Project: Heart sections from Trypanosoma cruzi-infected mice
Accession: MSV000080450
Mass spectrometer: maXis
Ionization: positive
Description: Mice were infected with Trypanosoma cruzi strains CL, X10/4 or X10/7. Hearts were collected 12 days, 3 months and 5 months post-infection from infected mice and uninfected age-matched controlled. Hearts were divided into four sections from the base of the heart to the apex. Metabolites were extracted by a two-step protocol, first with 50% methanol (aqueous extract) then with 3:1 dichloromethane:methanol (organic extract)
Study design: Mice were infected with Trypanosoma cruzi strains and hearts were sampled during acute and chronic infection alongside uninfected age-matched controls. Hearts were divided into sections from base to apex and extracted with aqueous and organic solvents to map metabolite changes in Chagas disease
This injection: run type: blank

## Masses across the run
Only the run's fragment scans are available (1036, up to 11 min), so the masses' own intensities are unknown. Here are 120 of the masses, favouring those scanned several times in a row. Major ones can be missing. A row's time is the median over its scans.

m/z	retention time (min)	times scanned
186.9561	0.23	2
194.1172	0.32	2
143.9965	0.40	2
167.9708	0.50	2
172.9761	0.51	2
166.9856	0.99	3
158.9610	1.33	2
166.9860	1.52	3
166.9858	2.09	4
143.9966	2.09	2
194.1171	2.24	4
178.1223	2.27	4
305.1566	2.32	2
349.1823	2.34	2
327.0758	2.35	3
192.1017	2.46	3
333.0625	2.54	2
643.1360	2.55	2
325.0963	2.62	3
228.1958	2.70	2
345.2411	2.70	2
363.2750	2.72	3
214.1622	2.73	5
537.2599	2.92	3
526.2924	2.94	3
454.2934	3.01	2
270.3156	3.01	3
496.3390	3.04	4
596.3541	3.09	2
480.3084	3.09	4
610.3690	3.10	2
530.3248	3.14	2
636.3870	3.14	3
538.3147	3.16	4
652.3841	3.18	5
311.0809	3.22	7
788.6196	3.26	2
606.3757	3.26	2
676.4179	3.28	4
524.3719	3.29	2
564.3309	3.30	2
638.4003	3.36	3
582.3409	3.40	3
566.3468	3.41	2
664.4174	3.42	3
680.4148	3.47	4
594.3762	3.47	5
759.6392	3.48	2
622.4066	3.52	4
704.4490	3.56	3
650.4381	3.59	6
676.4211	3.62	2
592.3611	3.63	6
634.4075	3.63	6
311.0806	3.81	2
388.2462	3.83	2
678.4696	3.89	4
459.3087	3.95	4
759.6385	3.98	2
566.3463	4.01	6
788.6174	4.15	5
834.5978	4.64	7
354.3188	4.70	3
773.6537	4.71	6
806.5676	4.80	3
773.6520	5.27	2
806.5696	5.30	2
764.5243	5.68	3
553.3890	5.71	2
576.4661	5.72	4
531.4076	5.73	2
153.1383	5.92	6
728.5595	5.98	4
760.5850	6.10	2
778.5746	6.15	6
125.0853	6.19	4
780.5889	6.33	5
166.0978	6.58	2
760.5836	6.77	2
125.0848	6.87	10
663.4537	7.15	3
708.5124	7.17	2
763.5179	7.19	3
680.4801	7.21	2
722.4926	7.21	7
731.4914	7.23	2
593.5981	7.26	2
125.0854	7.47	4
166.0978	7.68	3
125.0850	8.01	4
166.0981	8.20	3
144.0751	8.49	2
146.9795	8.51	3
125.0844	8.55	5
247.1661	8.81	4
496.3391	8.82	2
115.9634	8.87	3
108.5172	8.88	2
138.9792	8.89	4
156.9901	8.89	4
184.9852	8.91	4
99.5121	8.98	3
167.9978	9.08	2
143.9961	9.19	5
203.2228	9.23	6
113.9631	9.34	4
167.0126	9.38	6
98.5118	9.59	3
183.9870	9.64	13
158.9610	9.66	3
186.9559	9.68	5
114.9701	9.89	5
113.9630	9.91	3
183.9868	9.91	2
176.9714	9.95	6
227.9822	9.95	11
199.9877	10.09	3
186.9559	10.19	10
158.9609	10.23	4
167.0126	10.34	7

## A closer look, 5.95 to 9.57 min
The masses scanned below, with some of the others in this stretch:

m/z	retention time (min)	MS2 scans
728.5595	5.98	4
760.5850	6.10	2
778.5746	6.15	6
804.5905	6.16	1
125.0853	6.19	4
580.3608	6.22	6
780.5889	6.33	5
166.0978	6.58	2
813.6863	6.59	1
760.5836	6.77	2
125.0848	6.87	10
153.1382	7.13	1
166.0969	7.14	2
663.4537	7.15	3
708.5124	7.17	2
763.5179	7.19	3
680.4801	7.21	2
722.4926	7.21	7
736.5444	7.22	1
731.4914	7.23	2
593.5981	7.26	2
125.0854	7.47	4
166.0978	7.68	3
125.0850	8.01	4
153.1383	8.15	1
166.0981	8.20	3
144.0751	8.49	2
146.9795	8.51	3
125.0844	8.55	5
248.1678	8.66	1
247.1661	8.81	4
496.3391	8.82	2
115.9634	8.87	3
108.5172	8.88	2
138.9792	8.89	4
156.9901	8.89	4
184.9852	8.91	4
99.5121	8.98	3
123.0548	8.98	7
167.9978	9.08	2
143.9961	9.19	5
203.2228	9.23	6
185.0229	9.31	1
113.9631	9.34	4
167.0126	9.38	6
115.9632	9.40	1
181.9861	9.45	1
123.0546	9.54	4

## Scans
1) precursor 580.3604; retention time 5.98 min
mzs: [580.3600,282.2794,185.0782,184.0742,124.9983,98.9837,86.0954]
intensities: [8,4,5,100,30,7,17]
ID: Likely formula C28H54NO9P ([M+H]+, ion C28H55NO9P+). This scan alone may not settle the call.
Fragment ions:
- m/z 86.0954 C5H12N+
- m/z 98.9837 H4O4P+
- m/z 580.3600 C28H55NO9P+ (precursor)

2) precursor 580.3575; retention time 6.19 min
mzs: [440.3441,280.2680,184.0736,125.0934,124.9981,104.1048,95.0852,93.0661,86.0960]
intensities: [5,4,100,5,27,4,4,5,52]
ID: Ion formula C28H55NO9P+; adduct and structure open. This scan alone may not settle the call.

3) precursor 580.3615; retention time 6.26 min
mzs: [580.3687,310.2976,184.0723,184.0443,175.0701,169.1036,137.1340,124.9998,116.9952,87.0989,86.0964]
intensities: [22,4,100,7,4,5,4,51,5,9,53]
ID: Likely formula C28H54NO9P ([M+H]+, ion C28H55NO9P+).
Fragment ions:
- m/z 86.0964 C5H12N+

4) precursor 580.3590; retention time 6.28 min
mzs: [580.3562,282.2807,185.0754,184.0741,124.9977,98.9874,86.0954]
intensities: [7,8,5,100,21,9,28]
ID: Likely formula C28H54NO9P ([M+H]+, ion C28H55NO9P+).
Fragment ions:
- m/z 86.0954 C5H12N+
- m/z 580.3562 C28H55NO9P+ (precursor)

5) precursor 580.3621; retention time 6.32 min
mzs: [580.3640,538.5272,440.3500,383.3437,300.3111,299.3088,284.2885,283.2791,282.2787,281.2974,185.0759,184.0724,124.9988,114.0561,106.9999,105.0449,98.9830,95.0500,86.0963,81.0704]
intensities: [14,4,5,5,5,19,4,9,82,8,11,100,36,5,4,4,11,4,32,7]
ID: Likely formula C28H54NO9P ([M+H]+, ion C28H55NO9P+). Class: Glycerophospholipids.
Fragment ions:
- m/z 81.0704 C6H9+
- m/z 86.0963 C5H12N+
- m/z 98.9830 H4O4P+
- m/z 282.2787 C18H36NO+
- m/z 440.3500 C22H51NO5P+
- m/z 580.3640 C28H55NO9P+ (precursor)

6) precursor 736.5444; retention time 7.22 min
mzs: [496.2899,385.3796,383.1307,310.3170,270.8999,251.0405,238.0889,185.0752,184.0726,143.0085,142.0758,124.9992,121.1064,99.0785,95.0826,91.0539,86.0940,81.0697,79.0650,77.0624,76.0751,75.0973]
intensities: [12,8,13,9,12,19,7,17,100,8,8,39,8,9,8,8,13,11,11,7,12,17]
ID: Low-mass fragments fit 91.0539 C7H7+, 81.0697 C6H9+, 76.0751 C3H10NO+. Formula: undetermined. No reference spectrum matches.

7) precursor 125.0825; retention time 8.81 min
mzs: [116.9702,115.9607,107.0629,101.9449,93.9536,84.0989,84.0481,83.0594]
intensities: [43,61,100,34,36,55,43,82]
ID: Ion formula probably C5H9N4+. May be an in-source fragment.

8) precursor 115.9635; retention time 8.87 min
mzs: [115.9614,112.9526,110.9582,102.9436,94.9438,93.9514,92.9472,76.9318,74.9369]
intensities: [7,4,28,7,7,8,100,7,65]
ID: Reads as inorganic or metal-containing ion.

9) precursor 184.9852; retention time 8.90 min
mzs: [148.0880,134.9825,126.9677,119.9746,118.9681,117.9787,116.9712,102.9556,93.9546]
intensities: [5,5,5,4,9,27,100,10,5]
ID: Reads as inorganic or metal-containing ion.

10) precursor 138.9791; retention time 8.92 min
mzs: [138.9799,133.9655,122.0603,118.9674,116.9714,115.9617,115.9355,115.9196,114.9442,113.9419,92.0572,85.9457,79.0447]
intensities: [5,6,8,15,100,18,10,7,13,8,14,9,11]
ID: Reads as inorganic or metal-containing ion. This scan alone may not settle the call.

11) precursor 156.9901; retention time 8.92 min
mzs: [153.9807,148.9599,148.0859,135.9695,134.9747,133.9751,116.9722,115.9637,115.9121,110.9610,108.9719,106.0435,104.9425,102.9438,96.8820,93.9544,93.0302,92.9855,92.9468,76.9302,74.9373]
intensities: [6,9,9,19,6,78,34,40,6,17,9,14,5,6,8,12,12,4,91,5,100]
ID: Reads as inorganic or metal-containing ion.

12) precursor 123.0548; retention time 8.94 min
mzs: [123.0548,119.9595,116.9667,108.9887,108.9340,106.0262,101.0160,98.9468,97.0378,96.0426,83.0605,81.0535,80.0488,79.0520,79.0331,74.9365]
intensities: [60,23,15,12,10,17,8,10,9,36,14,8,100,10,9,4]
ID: [M+H]+ of C6H6N2O, probably Nicotinamide, NC(=O)c1cccnc1. This scan alone may not settle the call.
Candidates for C6H6N2O [M+H]+, with the chance of each:
- 0.88 Nicotinamide, NC(=O)c1cccnc1
- 0.12 none of these
Fragment ions:
- m/z 80.0488 C5H6N+ loss of HNCO
- m/z 123.0548 C6H7N2O+ (precursor)

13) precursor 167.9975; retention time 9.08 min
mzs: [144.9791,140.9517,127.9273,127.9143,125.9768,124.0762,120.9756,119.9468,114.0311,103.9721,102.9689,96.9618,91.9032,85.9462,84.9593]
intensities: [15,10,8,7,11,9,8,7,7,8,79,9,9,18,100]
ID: Reads as inorganic or metal-containing ion.

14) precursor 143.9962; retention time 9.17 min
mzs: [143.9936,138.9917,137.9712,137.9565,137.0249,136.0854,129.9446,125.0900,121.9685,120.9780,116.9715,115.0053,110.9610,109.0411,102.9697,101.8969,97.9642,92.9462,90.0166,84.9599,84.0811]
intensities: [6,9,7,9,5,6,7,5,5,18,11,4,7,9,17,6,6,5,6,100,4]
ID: Reads as inorganic or metal-containing ion.

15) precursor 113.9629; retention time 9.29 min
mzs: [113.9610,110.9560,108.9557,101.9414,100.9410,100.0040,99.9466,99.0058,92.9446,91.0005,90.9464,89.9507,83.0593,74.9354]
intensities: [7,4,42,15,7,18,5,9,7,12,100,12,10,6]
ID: Reads as inorganic or metal-containing ion.

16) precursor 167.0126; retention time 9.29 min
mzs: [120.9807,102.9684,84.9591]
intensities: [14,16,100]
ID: Reads as inorganic or metal-containing ion.

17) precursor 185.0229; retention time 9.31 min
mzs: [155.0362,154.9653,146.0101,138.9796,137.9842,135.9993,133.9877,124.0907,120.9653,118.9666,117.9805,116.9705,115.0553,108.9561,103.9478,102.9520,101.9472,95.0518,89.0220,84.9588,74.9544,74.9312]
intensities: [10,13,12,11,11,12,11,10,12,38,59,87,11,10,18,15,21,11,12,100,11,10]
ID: Reads as inorganic or metal-containing ion.

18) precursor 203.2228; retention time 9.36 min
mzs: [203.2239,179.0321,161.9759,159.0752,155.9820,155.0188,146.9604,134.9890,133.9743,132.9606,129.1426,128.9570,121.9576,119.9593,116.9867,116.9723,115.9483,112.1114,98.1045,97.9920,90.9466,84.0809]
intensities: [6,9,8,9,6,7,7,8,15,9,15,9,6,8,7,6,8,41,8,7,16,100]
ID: [M+H]+ of C10H26N4; best candidate, uncertain: Spermine, NCCCNCCCCNCCCN. Class: Organonitrogen compounds.
Candidates for C10H26N4 [M+H]+, with the chance of each:
- 0.57 Spermine, NCCCNCCCCNCCCN
- 0.16 Thermospermine, NCCCCNCCCNCCCN
- 0.27 none of these
Fragment ions:
- m/z 84.0809 C5H10N+
- m/z 203.2239 C10H27N4+ (precursor)

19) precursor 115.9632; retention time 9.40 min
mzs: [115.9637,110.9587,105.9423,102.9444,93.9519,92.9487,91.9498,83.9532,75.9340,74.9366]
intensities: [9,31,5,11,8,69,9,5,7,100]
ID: Reads as inorganic or metal-containing ion.

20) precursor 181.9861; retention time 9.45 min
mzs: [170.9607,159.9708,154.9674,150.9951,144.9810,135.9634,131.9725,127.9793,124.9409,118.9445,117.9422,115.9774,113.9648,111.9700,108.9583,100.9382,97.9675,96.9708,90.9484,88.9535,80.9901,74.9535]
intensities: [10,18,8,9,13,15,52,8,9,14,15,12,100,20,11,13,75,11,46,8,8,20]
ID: Reads as inorganic or metal-containing ion.

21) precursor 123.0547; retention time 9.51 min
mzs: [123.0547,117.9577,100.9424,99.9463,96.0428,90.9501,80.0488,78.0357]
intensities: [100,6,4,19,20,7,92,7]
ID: [M+H]+ of C6H6N2O, probably Nicotinamide, NC(=O)c1cccnc1. This scan alone may not settle the call.
Candidates for C6H6N2O [M+H]+, with the chance of each:
- 0.86 Nicotinamide, NC(=O)c1cccnc1
- 0.14 none of these
Fragment ions:
- m/z 80.0488 C5H6N+ loss of HNCO
- m/z 123.0547 C6H7N2O+ (precursor)

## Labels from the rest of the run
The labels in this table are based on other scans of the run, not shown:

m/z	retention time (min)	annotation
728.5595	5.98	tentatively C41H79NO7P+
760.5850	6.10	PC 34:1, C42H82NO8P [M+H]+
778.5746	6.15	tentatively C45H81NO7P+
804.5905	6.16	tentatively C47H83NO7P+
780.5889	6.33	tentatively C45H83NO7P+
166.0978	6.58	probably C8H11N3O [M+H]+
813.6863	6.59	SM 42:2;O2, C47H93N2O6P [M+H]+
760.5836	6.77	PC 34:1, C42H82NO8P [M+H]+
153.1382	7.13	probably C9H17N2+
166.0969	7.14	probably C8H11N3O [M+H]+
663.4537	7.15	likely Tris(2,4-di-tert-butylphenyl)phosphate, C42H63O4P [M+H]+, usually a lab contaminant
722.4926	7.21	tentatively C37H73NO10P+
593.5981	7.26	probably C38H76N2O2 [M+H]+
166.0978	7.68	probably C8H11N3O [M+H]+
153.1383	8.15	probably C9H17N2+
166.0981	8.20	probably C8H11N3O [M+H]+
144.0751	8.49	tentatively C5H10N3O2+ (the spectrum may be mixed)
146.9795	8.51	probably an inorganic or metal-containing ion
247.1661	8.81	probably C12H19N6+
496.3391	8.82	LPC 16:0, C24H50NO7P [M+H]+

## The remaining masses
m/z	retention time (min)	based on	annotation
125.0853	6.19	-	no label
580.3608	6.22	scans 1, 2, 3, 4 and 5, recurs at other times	probably C28H54NO9P [M+H]+ (perhaps background, or a peak's tail)
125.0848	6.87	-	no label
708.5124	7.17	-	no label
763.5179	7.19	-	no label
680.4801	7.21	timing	probably [M+NH4]+ of the molecule that gives 663.4537 (likely Tris(2,4-di-tert-butylphenyl)phosphate), usually a lab contaminant
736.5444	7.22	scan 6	no label
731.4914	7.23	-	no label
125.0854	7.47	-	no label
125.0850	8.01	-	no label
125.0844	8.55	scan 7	tentatively C5H9N4+
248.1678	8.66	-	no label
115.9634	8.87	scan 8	probably an inorganic or metal-containing ion
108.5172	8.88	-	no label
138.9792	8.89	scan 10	probably an inorganic or metal-containing ion
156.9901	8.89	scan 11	probably an inorganic or metal-containing ion
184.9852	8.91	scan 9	probably an inorganic or metal-containing ion
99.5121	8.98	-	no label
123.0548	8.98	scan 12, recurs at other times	likely Nicotinamide, C6H6N2O [M+H]+ (perhaps background, or a peak's tail)
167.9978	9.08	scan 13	probably an inorganic or metal-containing ion
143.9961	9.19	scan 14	probably an inorganic or metal-containing ion
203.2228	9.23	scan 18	tentatively Spermine, C10H26N4 [M+H]+
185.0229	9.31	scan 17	probably an inorganic or metal-containing ion
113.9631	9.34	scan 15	probably an inorganic or metal-containing ion
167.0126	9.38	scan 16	probably an inorganic or metal-containing ion
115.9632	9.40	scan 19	probably an inorganic or metal-containing ion
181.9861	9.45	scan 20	probably an inorganic or metal-containing ion
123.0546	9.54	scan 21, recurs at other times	likely Nicotinamide, C6H6N2O [M+H]+ (perhaps background, or a peak's tail)

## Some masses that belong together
- At 7.15 min, 2 masses probably come from one molecule, likely Tris(2,4-di-tert-butylphenyl)phosphate (C42H63O4P), usually a lab contaminant: 663.4537 [M+H]+ and 680.4801 [M+NH4]+.